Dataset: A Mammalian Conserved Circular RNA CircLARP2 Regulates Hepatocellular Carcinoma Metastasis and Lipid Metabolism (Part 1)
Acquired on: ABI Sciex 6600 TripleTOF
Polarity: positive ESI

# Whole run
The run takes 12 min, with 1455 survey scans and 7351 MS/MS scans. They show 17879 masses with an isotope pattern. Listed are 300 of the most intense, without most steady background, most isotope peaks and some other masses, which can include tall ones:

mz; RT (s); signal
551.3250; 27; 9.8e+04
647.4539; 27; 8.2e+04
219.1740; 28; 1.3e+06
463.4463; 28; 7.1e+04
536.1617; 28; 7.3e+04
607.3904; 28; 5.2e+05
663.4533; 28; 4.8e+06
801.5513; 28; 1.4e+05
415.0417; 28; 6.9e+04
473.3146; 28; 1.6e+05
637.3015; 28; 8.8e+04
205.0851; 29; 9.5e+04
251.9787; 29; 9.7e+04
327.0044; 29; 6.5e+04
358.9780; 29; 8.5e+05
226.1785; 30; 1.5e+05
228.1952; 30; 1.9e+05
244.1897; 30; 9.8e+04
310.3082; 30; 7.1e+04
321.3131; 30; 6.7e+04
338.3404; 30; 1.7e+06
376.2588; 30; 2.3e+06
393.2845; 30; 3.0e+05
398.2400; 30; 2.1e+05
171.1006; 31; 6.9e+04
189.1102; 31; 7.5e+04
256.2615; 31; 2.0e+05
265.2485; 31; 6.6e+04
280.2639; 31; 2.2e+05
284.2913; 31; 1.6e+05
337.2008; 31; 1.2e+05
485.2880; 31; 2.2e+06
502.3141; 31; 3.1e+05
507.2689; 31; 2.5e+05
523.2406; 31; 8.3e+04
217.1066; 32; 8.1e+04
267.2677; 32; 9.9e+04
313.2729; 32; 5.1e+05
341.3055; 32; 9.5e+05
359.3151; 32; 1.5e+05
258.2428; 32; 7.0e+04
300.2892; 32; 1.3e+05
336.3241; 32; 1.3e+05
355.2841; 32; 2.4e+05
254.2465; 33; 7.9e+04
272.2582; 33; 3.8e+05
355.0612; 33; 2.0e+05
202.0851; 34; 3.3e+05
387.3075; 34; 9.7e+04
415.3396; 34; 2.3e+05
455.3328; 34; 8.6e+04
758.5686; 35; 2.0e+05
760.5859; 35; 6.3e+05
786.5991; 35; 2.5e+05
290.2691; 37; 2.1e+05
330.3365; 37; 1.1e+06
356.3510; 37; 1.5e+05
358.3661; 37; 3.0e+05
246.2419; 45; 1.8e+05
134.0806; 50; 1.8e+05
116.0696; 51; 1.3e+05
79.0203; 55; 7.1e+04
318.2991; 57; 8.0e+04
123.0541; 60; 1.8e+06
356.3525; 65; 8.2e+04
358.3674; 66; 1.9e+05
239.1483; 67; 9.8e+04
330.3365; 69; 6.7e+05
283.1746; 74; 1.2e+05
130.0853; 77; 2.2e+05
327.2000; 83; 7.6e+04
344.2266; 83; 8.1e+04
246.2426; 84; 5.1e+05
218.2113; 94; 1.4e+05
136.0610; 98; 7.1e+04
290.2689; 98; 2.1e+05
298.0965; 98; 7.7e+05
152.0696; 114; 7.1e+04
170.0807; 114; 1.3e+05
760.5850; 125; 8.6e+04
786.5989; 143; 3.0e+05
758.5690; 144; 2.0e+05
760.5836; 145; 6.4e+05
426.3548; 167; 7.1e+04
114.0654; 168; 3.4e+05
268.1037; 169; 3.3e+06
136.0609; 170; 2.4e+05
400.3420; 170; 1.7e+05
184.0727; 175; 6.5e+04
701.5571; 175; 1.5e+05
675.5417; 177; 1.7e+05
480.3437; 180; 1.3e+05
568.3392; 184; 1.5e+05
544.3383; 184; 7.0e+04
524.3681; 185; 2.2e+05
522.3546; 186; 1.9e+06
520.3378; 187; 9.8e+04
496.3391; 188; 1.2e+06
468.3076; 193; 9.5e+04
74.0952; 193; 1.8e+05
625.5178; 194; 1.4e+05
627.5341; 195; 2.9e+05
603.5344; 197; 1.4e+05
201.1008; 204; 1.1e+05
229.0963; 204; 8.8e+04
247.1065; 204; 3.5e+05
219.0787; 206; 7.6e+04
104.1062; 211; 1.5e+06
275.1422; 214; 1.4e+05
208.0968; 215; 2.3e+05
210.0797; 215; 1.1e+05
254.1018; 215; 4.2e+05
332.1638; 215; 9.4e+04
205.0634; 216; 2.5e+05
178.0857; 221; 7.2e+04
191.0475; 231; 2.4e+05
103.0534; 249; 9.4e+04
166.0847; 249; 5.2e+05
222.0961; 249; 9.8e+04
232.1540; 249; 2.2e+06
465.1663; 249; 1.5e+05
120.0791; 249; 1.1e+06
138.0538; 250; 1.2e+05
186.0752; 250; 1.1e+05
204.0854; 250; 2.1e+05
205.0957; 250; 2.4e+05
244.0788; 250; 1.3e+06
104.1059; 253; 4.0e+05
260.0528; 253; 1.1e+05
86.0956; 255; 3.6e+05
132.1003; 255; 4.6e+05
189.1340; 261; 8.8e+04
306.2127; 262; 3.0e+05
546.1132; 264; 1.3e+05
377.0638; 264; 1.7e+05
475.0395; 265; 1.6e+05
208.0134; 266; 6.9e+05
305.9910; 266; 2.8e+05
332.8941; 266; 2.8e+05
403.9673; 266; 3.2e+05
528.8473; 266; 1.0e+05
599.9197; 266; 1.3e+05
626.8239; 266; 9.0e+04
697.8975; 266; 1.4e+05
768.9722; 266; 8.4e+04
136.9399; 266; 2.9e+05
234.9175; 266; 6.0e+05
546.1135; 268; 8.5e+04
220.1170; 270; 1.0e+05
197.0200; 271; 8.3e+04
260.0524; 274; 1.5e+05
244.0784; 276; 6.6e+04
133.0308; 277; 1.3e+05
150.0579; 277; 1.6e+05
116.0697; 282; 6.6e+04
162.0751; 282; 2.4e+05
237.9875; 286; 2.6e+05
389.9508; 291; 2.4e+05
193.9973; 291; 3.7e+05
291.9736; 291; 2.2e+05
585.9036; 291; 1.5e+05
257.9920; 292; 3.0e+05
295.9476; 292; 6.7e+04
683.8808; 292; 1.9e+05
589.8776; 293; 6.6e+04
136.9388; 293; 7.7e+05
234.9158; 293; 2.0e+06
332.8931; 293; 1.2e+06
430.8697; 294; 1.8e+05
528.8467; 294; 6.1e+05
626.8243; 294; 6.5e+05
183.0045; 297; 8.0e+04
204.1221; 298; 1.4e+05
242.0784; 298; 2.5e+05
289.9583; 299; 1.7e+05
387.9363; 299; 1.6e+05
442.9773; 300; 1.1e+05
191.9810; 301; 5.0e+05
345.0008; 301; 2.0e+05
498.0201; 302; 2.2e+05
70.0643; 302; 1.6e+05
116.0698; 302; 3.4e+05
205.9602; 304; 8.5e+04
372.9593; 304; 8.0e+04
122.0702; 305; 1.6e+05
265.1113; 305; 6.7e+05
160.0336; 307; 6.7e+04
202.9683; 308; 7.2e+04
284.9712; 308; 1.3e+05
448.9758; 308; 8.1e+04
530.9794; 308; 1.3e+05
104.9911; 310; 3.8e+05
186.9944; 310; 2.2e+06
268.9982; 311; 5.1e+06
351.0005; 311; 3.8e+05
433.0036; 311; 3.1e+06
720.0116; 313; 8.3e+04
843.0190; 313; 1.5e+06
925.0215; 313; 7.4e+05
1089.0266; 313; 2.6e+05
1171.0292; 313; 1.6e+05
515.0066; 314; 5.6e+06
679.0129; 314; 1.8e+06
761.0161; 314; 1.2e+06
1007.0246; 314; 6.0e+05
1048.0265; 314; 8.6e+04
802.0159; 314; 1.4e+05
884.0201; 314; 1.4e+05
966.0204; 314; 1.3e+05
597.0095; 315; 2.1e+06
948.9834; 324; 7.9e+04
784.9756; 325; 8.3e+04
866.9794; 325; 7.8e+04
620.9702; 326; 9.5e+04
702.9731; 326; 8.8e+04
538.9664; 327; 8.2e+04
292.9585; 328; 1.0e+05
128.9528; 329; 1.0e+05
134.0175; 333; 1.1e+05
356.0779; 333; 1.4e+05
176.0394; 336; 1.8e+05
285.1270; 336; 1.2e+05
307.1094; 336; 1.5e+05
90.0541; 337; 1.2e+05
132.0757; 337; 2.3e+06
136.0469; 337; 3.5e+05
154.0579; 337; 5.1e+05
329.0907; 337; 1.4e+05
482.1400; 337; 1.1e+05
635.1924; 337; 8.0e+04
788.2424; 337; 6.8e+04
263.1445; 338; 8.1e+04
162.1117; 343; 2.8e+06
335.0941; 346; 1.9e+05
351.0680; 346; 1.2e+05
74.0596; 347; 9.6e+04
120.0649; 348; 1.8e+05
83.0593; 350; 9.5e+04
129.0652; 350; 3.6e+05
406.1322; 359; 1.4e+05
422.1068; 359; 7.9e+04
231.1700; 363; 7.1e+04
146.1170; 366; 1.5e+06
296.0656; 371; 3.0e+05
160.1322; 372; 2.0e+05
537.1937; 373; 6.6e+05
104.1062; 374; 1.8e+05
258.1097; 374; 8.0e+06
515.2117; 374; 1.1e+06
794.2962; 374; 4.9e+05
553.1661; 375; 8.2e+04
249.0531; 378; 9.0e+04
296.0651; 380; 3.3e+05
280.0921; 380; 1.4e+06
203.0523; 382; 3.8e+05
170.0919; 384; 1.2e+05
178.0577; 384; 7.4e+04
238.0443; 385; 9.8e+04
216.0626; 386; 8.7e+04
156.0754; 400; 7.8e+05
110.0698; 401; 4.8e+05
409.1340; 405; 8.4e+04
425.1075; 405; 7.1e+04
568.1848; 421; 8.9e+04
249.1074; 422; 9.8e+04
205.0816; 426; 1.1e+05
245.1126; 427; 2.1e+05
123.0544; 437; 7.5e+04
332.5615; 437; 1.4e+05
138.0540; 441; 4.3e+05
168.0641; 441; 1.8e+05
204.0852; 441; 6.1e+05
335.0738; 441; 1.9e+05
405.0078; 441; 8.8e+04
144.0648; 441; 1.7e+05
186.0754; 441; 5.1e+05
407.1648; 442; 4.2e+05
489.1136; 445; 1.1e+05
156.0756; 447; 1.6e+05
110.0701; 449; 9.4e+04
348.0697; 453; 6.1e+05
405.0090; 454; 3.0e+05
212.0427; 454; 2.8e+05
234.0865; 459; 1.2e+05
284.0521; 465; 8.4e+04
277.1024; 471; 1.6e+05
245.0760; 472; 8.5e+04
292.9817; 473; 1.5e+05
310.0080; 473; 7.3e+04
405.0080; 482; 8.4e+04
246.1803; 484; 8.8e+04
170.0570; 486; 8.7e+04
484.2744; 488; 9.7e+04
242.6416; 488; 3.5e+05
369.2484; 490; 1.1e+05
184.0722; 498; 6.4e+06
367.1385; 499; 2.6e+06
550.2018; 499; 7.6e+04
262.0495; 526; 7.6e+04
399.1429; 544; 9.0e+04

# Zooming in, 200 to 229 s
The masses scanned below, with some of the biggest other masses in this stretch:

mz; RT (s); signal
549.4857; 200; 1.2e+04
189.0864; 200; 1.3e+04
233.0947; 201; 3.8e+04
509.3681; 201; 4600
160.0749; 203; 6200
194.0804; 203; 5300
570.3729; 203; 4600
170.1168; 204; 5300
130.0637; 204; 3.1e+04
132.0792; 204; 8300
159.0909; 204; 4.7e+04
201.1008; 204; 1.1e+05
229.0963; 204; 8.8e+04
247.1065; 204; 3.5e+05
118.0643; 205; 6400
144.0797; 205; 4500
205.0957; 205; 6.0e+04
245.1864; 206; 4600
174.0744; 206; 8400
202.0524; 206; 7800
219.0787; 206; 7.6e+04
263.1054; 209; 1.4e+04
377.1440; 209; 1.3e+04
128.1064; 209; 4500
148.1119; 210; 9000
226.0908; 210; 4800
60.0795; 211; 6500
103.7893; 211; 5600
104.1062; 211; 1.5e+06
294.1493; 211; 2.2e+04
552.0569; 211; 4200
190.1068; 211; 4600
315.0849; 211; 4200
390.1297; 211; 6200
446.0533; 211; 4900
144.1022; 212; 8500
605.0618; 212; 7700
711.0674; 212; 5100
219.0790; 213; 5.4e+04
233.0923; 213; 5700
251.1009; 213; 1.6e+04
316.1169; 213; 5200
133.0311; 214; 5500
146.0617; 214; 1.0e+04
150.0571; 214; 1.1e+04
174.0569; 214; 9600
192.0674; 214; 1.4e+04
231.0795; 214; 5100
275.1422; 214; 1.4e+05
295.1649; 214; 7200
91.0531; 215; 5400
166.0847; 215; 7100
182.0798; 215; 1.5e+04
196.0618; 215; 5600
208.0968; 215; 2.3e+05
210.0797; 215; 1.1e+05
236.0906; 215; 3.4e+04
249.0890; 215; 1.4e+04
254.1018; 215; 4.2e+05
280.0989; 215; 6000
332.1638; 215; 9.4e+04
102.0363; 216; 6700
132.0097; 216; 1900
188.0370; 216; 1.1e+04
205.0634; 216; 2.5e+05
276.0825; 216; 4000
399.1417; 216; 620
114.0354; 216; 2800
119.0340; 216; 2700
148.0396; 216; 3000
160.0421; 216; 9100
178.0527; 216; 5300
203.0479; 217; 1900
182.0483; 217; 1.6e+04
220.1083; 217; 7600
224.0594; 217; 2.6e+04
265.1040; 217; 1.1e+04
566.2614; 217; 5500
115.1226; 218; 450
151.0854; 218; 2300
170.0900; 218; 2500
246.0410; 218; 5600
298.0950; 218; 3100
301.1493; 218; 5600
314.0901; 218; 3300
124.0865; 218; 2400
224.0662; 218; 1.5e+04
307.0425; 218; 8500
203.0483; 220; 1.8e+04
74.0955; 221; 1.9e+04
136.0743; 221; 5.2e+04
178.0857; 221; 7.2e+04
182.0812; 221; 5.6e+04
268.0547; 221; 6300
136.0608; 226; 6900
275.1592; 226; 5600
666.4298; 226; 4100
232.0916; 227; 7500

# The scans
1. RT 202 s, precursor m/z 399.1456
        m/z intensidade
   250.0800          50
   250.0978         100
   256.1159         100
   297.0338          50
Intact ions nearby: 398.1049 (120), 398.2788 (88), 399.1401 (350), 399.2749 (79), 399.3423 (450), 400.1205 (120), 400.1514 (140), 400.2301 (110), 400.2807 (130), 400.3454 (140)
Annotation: The ion is C15H23N6O5S+. Class: 5'-deoxyribonucleosides. A better scan would help confirm this.

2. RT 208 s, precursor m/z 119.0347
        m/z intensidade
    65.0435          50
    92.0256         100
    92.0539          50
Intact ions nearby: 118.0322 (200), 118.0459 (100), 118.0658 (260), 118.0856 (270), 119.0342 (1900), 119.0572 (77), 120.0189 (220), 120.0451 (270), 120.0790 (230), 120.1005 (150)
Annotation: Best ion formula, uncertain: C5H3N4+. A better scan would help confirm this.
Possible structures for C5H2N4 [M+H]+ (probability): 1H-imidazole-4,5-dicarbonitrile, N#Cc1nc[nH]c1C#N, p=0.25 | other, p=0.75
Peak assignments: 92.0256: C4H2N3+ loss of HCN

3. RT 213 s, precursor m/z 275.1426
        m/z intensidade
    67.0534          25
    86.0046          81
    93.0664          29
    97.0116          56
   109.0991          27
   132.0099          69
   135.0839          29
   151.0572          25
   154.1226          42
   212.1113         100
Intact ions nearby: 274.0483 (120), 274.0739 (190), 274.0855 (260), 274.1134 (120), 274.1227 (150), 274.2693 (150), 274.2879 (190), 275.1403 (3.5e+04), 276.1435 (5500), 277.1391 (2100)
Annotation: Ion C12H23N2O3S+, likely [M+H]+ of C12H22N2O3S; structure open. Class: Carboxylic acids and derivatives.
Possible structures for C12H22N2O3S [M+H]+ (probability): NC(=O)CCCCCCCC1NC(C(=O)O)CS1 (in silico), p=0.13 | other, p=0.87
Peak assignments: 212.1113: C11H18NOS+ loss of CH5NO2 | 154.1226: C9H16NO+ | 151.0572: C9H11S+ | 135.0839: C6H15OS+ | 132.0099: C4H6NO2S+ | 97.0116: C5H5S+ | 93.0664: C2H9N2O2+ | 86.0046: C3H4NS+ | 67.0534: C5H7+

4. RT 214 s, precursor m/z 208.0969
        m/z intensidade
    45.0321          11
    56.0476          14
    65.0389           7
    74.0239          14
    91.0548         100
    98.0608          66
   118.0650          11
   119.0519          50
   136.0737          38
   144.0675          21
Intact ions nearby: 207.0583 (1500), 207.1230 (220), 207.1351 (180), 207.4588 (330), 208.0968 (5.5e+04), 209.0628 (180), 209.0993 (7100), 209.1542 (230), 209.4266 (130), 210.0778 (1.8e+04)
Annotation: The ion is C11H14NO3+.
Peak assignments: 118.0650: C8H8N+ loss of C3H6O3 | 98.0608: C5H8NO+ | 91.0548: C7H7+ | 74.0239: C2H4NO2+ | 65.0389: C5H5+ | 45.0321: C2H5O+

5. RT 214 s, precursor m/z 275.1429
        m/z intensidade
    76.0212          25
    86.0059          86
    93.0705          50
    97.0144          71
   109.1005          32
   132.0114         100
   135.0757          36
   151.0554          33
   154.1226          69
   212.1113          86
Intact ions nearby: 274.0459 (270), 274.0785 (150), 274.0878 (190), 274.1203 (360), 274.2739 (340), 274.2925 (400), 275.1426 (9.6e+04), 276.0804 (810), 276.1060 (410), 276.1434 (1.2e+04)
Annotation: Ion C12H23N2O3S+, likely [M+H]+ of C12H22N2O3S; structure open. Class: Carboxylic acids and derivatives.
Possible structures for C12H22N2O3S [M+H]+ (probability): NC(=O)CCCCCCCC1NC(C(=O)O)CS1 (in silico), p=0.13 | other, p=0.87
Peak assignments: 212.1113: C11H18NOS+ loss of CH5NO2 | 154.1226: C9H16NO+ | 151.0554: C12H7+ | 135.0757: C4H11N2O3+ | 132.0114: C4H6NO2S+ | 109.1005: C8H13+ | 93.0705: C7H9+ | 86.0059: C3H4NS+ | 76.0212: C2H6NS+

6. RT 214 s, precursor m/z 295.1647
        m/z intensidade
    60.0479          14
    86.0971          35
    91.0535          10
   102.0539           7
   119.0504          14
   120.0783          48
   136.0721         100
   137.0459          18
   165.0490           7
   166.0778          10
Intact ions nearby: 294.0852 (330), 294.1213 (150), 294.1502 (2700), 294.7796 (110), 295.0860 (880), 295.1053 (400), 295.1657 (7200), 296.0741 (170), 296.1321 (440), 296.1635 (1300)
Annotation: Ion C15H23N2O4+, likely [M+H]+ of C15H22N2O4; structure open. Class: Carboxylic acids and derivatives.
Possible structures for C15H22N2O4 [M+H]+ (probability): H-Leu-Tyr-OH, CC(C)CC(N)C(=O)NC(Cc1ccc(O)cc1)C(=O)O, p=0.13 | H-Tyr-Leu-OH, CC(C)CC(NC(=O)C(N)Cc1ccc(O)cc1)C(=O)O, p=0.05 | H-Tyr-Ile-OH, CCC(C)C(NC(=O)C(N)Cc1ccc(O)cc1)C(=O)O, p=0.04 | other, p=0.78
Peak assignments: 102.0539: C4H8NO2+ | 91.0535: C7H7+ | 86.0971: C5H12N+

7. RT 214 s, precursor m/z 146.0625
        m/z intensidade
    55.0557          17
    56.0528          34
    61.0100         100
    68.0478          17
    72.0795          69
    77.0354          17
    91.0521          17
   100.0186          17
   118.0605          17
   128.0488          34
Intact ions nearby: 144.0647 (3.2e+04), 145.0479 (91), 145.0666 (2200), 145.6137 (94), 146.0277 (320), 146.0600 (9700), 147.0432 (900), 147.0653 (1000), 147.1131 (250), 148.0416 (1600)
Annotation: Best ion formula, uncertain: C6H12NOS+. Possibly formed in the source.

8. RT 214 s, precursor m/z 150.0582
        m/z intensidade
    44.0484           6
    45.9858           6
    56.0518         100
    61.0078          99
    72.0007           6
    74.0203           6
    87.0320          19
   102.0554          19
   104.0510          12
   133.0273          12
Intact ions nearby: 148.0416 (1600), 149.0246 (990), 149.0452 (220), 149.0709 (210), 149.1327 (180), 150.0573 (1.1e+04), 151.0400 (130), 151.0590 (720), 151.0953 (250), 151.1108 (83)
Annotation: [M+H]+, C5H11NO2S, CSCCC(N)C(=O)O, Methionine [level 2]. (Organic acids and derivatives > Carboxylic acids and derivatives).
Peak assignments: 102.0554: C4H8NO2+ loss of CH4S | 44.0484: C2H6N+

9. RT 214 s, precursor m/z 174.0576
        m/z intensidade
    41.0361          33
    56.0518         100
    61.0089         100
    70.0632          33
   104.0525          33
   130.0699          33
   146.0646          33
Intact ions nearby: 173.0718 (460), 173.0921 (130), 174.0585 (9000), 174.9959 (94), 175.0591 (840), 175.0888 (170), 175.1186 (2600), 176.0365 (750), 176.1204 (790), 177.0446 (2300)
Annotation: Best ion formula, uncertain: C7H12NO2S+. Much of the strong signal is not assigned to this ion.

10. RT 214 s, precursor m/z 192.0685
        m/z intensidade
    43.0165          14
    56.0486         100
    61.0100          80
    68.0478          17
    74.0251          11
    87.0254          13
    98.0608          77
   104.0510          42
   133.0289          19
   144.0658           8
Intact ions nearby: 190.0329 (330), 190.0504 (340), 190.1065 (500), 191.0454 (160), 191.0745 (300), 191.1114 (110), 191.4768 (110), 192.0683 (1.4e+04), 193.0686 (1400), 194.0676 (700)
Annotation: Putatively N-acetyl-dl-methionine (C7H13NO3S, [M+H]+): CSCCC(NC(C)=O)C(=O)O. Class: Organic acids and derivatives / Carboxylic acids and derivatives.
Peak assignments: 144.0658: C6H10NO3+ loss of CH4S | 98.0608: C5H8NO+ loss of C2H6O2S | 87.0254: C4H7S+ | 61.0100: C2H5S+ | 56.0486: C3H6N+ | 43.0165: C2H3O+

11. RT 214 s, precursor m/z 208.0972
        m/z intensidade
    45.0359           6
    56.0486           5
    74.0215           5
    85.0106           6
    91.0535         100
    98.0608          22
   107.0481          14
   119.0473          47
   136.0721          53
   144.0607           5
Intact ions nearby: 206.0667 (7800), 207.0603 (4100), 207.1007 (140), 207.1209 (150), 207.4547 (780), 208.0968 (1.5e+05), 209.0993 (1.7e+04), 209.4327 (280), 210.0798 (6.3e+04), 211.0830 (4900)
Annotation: The ion is C11H14NO3+.
Peak assignments: 107.0481: C7H7O+ | 98.0608: C5H8NO+ | 91.0535: C7H7+ | 56.0486: C3H6N+

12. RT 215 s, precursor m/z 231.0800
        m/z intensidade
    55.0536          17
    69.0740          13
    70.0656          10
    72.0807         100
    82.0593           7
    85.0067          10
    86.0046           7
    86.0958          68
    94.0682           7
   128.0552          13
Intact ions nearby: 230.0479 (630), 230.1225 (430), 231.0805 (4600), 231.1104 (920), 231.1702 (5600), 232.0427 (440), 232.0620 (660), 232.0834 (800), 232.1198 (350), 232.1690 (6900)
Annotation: By mass alone: 86.0958 C5H12N+, 72.0807 C4H10N+, 70.0656 C4H8N+, 55.0536 C4H7+. Formula: undetermined. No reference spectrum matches. The spectrum may be mixed.

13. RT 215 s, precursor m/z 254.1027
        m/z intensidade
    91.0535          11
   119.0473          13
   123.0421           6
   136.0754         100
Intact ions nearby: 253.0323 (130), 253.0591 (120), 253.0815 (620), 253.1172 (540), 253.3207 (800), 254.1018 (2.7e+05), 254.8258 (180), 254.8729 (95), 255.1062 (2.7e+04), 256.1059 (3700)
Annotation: [M+H]+ of C12H15NO5; best candidate, uncertain: N-Lactoyl-tyrosine (N-Lac-Tyr), CC(O)C(=O)NC(Cc1ccc(O)cc1)C(=O)O. Class: Carboxylic acids and derivatives.
Possible structures for C12H15NO5 [M+H]+ (probability): N-Lactoyl-tyrosine (N-Lac-Tyr), CC(O)C(=O)NC(Cc1ccc(O)cc1)C(=O)O, p=0.67 | other, p=0.33
Peak assignments: 136.0754: C8H10NO+ | 91.0535: C7H7+

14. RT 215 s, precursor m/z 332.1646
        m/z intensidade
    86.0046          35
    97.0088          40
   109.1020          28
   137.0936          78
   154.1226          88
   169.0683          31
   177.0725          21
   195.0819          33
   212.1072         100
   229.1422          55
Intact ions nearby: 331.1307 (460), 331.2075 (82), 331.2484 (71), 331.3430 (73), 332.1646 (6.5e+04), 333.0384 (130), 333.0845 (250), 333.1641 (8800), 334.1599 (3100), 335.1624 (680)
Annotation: By mass alone: 109.1020 C8H13+. Formula: undetermined. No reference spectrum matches.

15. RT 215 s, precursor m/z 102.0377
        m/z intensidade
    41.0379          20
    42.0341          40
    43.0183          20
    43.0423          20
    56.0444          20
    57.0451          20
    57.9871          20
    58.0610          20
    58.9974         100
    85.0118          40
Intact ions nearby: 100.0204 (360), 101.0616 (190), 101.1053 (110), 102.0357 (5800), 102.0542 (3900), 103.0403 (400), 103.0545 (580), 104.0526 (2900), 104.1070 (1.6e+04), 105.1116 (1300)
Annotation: Best ion formula, uncertain: C4H8NS+. Possibly formed in the source. Much of the strong signal is not assigned to this ion.

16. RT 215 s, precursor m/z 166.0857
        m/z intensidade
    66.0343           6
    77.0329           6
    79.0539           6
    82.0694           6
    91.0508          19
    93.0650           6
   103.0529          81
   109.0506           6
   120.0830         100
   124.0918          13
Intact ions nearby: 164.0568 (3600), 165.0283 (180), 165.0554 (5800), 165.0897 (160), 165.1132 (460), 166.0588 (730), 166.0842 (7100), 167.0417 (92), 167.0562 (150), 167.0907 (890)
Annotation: The ion is C9H12NO2+. A better scan would help confirm this.

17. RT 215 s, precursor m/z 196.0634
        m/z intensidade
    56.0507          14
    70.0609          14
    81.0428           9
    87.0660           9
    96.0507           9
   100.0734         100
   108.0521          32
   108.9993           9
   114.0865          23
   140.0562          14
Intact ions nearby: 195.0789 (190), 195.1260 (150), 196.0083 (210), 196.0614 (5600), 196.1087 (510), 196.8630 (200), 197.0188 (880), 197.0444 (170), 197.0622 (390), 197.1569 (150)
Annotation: [M+H]+ of C6H13NO4S; best candidate, uncertain: MES, O=S(=O)(O)CCN1CCOCC1.

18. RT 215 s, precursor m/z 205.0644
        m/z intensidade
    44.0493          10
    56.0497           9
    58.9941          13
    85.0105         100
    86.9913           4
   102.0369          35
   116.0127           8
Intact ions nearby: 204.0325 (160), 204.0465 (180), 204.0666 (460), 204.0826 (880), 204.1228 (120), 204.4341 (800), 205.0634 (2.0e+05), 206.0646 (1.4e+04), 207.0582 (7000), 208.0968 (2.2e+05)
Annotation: Ion C7H13N2O3S+, likely [M+H]+ of C7H12N2O3S; structure open. Class: Carboxylic acids and derivatives.
Possible structures for C7H12N2O3S [M+H]+ (probability): 2-[(2-methyl-1,3-thiazolidine-4-carbonyl)amino]acetic acid, CC1NC(C(=O)NCC(=O)O)CS1, p=0.24 | C=CSCC(N)C(=O)NCC(=O)O (in silico), p=0.04 | other, p=0.72
Peak assignments: 102.0369: C4H8NS+ | 85.0105: C4H5S+ | 58.9941: C2H3S+ | 56.0497: C3H6N+ | 44.0493: C2H6N+

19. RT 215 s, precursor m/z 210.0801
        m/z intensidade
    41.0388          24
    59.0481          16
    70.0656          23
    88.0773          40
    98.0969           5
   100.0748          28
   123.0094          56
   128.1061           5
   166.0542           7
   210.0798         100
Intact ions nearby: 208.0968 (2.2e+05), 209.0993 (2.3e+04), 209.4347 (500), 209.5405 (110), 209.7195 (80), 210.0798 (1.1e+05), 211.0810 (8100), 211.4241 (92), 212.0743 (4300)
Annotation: [M+H]+ of C7H15NO4S, probably 3[N-Morpholino]propane sulfonic acid, O=S(=O)(O)CCCN1CCOCC1. Class: Oxazinanes.
Possible structures for C7H15NO4S [M+H]+ (probability): 3[N-Morpholino]propane sulfonic acid, O=S(=O)(O)CCCN1CCOCC1, p=0.84 | other, p=0.16
Peak assignments: 210.0798: precursor | 166.0542: C5H12NO3S+ loss of C2H4O | 128.1061: C7H14NO+ from *CCCN1CCOCC1 | 123.0094: C3H7O3S+ loss of C4H9NO | 100.0748: C5H10NO+ methylene-morpholinium | 98.0969: C6H12N+ | 70.0656: C4H8N+ | 59.0481: C3H7O+ | 41.0388: C3H5+

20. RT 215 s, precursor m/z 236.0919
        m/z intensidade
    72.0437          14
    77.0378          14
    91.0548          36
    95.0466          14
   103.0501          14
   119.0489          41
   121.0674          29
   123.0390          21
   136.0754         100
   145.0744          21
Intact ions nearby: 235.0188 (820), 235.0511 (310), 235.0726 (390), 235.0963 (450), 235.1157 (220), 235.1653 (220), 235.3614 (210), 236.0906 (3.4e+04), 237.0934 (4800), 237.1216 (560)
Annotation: Best ion formula, uncertain: C12H14NO4+.
Peak assignments: 136.0754: C8H10NO+ | 119.0489: C8H7O+ | 91.0548: C7H7+ | 77.0378: C6H5+ | 72.0437: C3H6NO+

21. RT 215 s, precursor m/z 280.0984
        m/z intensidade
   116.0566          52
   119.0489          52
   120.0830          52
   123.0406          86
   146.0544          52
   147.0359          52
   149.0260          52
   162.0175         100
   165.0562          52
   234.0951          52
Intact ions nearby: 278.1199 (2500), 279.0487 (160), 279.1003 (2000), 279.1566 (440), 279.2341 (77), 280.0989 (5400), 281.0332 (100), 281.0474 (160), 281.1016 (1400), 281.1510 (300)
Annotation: The ion is C12H19NNaO3S+. This ion alone may not settle the call.
Peak assignments: 165.0562: C6H13O3S+ | 149.0260: C5H9O3S+ | 123.0406: C5H8NaO2+ | 120.0830: C5H14NS+ | 119.0489: C8H7O+

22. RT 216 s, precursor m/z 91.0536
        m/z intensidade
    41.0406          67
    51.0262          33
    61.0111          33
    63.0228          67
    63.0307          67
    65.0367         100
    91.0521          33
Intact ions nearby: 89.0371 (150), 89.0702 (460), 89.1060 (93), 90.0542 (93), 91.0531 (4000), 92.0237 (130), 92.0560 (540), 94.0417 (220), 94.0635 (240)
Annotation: Best ion formula, uncertain: C7H7+. Possibly formed in the source. Much of the strong signal is not assigned to this ion.

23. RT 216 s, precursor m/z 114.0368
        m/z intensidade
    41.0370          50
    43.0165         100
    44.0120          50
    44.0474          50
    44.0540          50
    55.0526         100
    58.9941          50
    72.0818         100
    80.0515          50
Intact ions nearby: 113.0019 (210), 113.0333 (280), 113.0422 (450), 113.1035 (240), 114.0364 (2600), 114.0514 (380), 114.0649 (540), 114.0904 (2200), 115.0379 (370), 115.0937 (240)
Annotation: The ion is C5H8NS+. Possibly formed in the source. Much of the strong signal is not assigned to this ion. The spectrum may be mixed.

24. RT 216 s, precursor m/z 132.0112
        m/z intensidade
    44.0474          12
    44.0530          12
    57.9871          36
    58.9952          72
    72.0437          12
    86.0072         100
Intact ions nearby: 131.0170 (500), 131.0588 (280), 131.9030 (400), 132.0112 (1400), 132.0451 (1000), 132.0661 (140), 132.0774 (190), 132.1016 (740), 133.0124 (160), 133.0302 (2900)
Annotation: Comes out with scan 3, whose fragments include this mass, so it may be a piece broken off in the ion source. From this scan alone: The ion is C4H6NO2S+.
Peak assignments: 86.0072: C3H4NS+ loss of CH2O2 | 72.0437: C3H6NO+ loss of COS | 58.9952: C2H3S+ loss of C2H3NO2

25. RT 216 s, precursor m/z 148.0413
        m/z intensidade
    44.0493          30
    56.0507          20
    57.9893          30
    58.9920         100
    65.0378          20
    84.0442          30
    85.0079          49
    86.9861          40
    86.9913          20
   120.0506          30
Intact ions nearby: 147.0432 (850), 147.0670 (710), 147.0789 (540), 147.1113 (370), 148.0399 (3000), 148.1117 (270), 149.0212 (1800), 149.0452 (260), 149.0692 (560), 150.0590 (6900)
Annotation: By mass alone: 84.0442 C4H6NO+, 44.0493 C2H6N+. Formula: undetermined. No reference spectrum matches.

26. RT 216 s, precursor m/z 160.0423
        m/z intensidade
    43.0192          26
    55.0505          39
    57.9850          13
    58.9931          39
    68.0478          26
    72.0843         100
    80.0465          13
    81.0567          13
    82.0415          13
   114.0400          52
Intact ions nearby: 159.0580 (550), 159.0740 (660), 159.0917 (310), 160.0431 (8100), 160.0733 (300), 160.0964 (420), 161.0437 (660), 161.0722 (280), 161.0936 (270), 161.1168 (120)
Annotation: The ion is C6H10NO2S+. This ion alone may not settle the call. Much of the strong signal is not assigned to this ion.

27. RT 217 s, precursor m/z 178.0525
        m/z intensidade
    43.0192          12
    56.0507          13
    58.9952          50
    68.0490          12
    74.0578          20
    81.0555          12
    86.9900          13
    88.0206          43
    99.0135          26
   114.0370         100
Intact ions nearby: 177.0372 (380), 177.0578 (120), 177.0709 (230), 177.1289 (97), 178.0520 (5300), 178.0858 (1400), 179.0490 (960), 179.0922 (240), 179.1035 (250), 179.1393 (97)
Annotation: Ion C6H12NO3S+, likely [M+H]+ of C6H11NO3S; structure open. Class: Carboxylic acids and derivatives.
Possible structures for C6H11NO3S [M+H]+ (probability): 2-(2-oxopropylamino)-3-sulfanylpropanoic acid, CC(=O)CNC(CS)C(=O)O, p=0.10 | CC(O)C1NC(C(=O)O)CS1 (in silico), p=0.07 | 5-methyl-1-oxido-1,4-thiazinan-1-ium-3-carboxylic acid, CC1C[S+]([O-])CC(C(=O)O)N1, p=0.05 | other, p=0.78
Peak assignments: 114.0370: C5H8NS+ loss of CH2O2 + H2O | 88.0206: C3H6NS+ loss of C3H6O3 | 86.9900: C3H3OS+ loss of C3H9NO2 | 68.0490: C4H6N+ | 58.9952: C2H3S+ | 56.0507: C3H6N+ | 43.0192: C2H3O+

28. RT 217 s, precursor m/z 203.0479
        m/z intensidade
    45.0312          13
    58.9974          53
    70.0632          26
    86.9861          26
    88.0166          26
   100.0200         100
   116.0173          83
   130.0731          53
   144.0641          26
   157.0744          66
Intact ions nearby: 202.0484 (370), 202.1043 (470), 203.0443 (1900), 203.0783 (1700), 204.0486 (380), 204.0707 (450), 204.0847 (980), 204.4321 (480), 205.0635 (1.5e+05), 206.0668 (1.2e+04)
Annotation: The ion is C7H11N2O3S+. Class: Carboxylic acids and derivatives. A better scan would help confirm this.
Possible structures for C7H10N2O3S [M+H]+ (probability): CC1=NC(C(=O)NCC(=O)O)CS1 (in silico), p=0.17 | other, p=0.83
Peak assignments: 144.0641: C6H10NO3+ loss of CHNS | 116.0173: C4H6NOS+ loss of C3H5NO2 | 100.0200: C4H6NS+

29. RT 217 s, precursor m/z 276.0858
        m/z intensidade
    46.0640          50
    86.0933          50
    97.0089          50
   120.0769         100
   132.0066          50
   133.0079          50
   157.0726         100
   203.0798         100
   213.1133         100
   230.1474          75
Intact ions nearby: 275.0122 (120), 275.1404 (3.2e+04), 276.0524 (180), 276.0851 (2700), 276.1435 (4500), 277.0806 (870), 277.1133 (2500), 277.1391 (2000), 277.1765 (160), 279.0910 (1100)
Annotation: Appears at about the same time as scan 13, and together they fit one molecule, C12H15NO5, as [M+H]+ there and [M+Na]+ here. Without that clue: By mass alone: 46.0640 C2H8N+. Formula: undetermined. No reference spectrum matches. The spectrum may be mixed.

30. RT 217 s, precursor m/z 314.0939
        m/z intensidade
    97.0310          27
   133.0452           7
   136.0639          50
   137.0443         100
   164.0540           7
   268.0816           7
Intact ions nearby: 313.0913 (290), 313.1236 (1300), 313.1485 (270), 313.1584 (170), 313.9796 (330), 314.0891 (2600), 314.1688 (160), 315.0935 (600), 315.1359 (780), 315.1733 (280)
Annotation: Formula: undetermined. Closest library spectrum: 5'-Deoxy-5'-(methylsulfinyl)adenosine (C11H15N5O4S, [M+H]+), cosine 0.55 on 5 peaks; too weak to name it.

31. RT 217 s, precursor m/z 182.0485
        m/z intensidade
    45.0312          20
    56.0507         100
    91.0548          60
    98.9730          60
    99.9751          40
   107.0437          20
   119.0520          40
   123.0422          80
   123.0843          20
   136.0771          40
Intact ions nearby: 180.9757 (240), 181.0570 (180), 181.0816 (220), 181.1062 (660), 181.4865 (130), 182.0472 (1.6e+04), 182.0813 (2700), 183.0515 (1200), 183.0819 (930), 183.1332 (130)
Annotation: [M+H]+ of C5H11NO4S, probably methionine sulfone, CS(=O)(=O)CCC(N)C(=O)O. Much of the strong signal is not assigned to this ion.

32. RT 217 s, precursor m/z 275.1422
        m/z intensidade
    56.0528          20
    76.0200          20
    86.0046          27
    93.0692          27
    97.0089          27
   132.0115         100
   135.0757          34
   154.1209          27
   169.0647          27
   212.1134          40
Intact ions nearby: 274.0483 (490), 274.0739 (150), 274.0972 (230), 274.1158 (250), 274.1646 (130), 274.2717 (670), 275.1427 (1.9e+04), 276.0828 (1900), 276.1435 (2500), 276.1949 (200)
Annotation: Ion C12H23N2O3S+, likely [M+H]+ of C12H22N2O3S; structure open. Class: Carboxylic acids and derivatives. A better scan would help confirm this.
Possible structures for C12H22N2O3S [M+H]+ (probability): NC(=O)CCCCCCCC1NC(C(=O)O)CS1 (in silico), p=0.11 | other, p=0.89
Peak assignments: 169.0647: C4H13N2O3S+ | 154.1209: C9H16NO+ | 135.0757: C4H11N2O3+ | 132.0115: C4H6NO2S+ | 93.0692: C7H9+ | 86.0046: C3H4NS+ | 76.0200: C2H6NS+

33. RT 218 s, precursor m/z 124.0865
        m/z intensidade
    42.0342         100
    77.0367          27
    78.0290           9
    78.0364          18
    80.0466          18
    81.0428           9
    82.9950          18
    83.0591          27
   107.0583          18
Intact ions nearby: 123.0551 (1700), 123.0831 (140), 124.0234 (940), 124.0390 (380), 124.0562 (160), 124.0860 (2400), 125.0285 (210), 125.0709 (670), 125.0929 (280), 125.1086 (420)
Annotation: The ion is C6H10N3+. A better scan would help confirm this.
Peak assignments: 83.0591: C4H7N2+ loss of C2H3N | 42.0342: C2H4N+ loss of C4H6N2

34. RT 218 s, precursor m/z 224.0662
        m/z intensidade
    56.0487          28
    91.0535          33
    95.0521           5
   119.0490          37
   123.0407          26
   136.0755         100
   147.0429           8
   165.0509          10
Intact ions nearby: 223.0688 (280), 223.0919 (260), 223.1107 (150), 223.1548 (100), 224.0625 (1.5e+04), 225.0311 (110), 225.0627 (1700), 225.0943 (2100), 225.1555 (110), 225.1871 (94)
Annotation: Ranked ion formulas (unconfirmed): C9H10N3O4+ 0.82. Top candidate: [M+H]+ of C9H9N3O4. Assuming C9H10N3O4+: assigned ions: 136.0755 C8H10NO+, 119.0490 C8H7O+, 91.0535 C7H7+, 56.0487 C3H6N+. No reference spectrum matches.

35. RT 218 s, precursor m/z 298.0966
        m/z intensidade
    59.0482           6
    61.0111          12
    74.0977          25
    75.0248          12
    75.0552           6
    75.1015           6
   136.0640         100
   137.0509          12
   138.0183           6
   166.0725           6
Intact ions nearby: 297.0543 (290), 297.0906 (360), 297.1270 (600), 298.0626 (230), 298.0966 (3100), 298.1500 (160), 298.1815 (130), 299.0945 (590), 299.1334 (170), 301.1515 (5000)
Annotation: [M+H]+ of C11H15N5O3S; probably 5'-methylthioadenosine, CSCC1OC(n2cnc3c(N)ncnc32)C(O)C1O or a near isomer. Class: 5'-deoxyribonucleosides.
Possible structures for C11H15N5O3S [M+H]+ (probability): 5'-methylthioadenosine, CSCC1OC(n2cnc3c(N)ncnc32)C(O)C1O, p=0.45 | other, p=0.55
Peak assignments: 166.0725: C6H8N5O+ | 138.0183: C6H4NO3+ | 75.0552: C2H7N2O+ | 75.0248: C3H7S+ | 74.0977: C4H12N+ | 61.0111: C2H5S+ | 59.0482: C3H7O+

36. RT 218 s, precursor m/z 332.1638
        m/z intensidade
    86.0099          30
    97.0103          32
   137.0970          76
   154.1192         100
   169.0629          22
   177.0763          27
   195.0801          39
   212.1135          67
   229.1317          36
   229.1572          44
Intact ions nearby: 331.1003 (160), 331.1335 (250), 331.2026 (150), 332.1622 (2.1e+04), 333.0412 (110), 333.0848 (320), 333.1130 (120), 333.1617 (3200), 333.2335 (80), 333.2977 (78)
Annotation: By mass alone: 137.0970 C9H13O+. Formula: undetermined. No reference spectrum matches.

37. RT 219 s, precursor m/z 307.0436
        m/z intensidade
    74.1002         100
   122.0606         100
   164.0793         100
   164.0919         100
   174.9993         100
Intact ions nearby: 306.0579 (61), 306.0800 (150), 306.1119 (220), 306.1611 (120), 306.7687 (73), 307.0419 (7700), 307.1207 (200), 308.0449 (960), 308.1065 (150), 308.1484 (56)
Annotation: The ion is C10H12KN4O5+. This ion alone may not settle the call.

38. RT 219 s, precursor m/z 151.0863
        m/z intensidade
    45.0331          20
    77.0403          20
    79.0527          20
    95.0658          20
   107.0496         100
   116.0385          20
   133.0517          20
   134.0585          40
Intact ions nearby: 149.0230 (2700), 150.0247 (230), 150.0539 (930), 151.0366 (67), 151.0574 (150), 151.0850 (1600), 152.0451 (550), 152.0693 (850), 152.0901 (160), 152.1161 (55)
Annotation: Ion C8H11N2O+, likely [M+H]+ of C8H10N2O; structure open.
Possible structures for C8H10N2O [M+H]+ (probability): 2-(2-hydroxyphenyl)ethanimidamide, N=C(N)Cc1ccccc1O, p=0.07 | 2-(4-hydroxyphenyl)ethanimidamide, N=C(N)Cc1ccc(O)cc1, p=0.07 | other, p=0.86
Peak assignments: 134.0585: C8H8NO+ loss of NH3 | 107.0496: C7H7O+ loss of CH4N2 | 79.0527: C6H7+ loss of C2H4N2O | 45.0331: C2H5O+

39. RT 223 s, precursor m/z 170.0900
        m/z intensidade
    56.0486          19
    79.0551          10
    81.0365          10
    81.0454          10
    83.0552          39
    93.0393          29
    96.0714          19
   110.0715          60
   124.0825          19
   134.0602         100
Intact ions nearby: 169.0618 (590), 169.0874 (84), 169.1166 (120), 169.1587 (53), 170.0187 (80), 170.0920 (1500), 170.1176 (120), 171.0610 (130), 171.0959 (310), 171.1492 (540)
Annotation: By mass alone: 56.0486 C3H6N+. Formula: undetermined. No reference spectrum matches.

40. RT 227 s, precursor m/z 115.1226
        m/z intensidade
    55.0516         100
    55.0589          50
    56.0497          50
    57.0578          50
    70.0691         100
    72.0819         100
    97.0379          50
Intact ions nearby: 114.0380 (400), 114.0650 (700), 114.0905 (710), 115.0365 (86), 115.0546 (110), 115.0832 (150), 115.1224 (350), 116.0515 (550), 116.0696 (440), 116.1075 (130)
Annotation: Best ion formula, uncertain: C6H15N2+. The call may need more than this one scan. Much of the strong signal is not assigned to this ion. The spectrum may be mixed.

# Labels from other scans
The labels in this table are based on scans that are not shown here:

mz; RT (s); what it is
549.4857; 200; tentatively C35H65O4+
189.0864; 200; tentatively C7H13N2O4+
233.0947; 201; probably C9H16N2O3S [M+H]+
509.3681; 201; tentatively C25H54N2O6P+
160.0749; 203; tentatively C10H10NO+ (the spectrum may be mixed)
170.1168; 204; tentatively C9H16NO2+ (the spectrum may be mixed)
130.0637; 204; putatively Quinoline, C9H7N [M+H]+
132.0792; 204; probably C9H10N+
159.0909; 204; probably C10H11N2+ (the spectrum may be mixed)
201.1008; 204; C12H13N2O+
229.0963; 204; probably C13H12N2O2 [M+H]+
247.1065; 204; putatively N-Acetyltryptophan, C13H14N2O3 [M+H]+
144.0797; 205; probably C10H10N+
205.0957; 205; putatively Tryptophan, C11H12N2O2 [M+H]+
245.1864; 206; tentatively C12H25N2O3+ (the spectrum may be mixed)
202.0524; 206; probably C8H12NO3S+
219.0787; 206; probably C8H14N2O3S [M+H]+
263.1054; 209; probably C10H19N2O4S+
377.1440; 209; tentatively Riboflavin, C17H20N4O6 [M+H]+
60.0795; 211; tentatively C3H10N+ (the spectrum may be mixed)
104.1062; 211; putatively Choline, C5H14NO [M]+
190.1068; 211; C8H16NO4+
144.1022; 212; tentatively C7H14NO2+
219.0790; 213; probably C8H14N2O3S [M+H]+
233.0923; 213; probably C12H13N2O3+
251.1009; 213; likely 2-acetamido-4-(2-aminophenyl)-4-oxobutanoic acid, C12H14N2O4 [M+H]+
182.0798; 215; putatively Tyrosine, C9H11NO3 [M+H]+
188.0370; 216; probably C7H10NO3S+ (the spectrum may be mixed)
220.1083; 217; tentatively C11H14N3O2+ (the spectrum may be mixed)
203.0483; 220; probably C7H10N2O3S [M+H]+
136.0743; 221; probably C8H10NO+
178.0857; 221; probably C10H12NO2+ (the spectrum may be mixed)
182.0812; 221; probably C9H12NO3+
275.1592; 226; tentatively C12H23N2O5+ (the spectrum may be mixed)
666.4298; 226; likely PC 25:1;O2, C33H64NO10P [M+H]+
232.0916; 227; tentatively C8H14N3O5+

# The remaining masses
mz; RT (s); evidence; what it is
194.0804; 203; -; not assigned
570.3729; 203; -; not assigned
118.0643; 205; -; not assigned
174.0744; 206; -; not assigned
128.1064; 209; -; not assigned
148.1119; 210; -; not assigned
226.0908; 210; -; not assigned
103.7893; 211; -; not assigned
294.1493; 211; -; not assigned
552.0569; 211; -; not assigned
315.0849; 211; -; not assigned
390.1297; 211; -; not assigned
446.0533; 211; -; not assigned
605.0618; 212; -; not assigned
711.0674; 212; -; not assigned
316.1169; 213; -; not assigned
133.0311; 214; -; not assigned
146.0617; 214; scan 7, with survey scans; probably an isotope peak of 144.0646, and not the ion that its scan alone suggests
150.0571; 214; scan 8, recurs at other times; putatively Methionine, C5H11NO2S [M+H]+ (perhaps background, or a peak's tail)
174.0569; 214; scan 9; tentatively C7H12NO2S+ (the spectrum may be mixed)
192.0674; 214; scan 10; putatively N-acetyl-dl-methionine, C7H13NO3S [M+H]+
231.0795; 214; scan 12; not assigned
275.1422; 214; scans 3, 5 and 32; probably C12H22N2O3S [M+H]+
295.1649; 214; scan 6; probably C15H22N2O4 [M+H]+
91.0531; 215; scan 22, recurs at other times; tentatively C7H7+ (the spectrum may be mixed) (perhaps background, or a peak's tail)
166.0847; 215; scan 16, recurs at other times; probably C9H12NO2+ (perhaps background, or a peak's tail)
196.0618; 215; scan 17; tentatively MES, C6H13NO4S [M+H]+, usually a lab contaminant
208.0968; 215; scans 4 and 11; C11H14NO3+
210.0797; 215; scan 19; likely 3[N-Morpholino]propane sulfonic acid, C7H15NO4S [M+H]+, usually a lab contaminant
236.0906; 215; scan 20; tentatively C12H14NO4+
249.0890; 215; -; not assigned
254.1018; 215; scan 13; tentatively N-Lactoyl-tyrosine (N-Lac-Tyr), C12H15NO5 [M+H]+
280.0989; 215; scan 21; probably C12H19NNaO3S+
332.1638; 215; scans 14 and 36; not assigned
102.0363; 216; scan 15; tentatively C4H8NS+ (the spectrum may be mixed)
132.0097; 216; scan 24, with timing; C4H6NO2S+, probably an in-source fragment of the molecule that gives 275.1422 (C12H22N2O3S)
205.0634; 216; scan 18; probably C7H12N2O3S [M+H]+
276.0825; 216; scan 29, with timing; probably [M+Na]+ of the molecule that gives 254.1018 (tentatively N-Lactoyl-tyrosine (N-Lac-Tyr))
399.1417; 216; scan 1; probably C15H23N6O5S+
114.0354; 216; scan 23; probably C5H8NS+ (the spectrum may be mixed)
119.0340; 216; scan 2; tentatively C5H3N4+
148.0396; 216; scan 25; not assigned
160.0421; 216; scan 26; probably C6H10NO2S+ (the spectrum may be mixed)
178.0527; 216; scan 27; probably C6H11NO3S [M+H]+
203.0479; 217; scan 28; probably C7H11N2O3S+
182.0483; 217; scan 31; likely methionine sulfone, C5H11NO4S [M+H]+ (the spectrum may be mixed)
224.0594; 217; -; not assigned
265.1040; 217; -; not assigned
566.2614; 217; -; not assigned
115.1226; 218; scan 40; tentatively C6H15N2+ (the spectrum may be mixed)
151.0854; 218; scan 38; probably C8H10N2O [M+H]+
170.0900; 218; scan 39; not assigned
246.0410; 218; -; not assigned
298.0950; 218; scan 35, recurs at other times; likely 5'-methylthioadenosine or an isomer, C11H15N5O3S [M+H]+ (perhaps background, or a peak's tail)
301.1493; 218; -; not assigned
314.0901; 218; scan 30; not assigned
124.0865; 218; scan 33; probably C6H10N3+
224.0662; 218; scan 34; not assigned
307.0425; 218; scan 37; probably C10H12KN4O5+
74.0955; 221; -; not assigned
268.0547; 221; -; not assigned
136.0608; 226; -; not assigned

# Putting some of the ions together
- At 214 s, 2 masses probably come from one molecule, C12H22N2O3S: 275.1422 [M+H]+ and 132.0097 fragment.
- At 215 s, 2 masses probably come from one molecule, tentatively N-Lactoyl-tyrosine (N-Lac-Tyr) (C12H15NO5): 254.1018 [M+H]+ and 276.0825 [M+Na]+.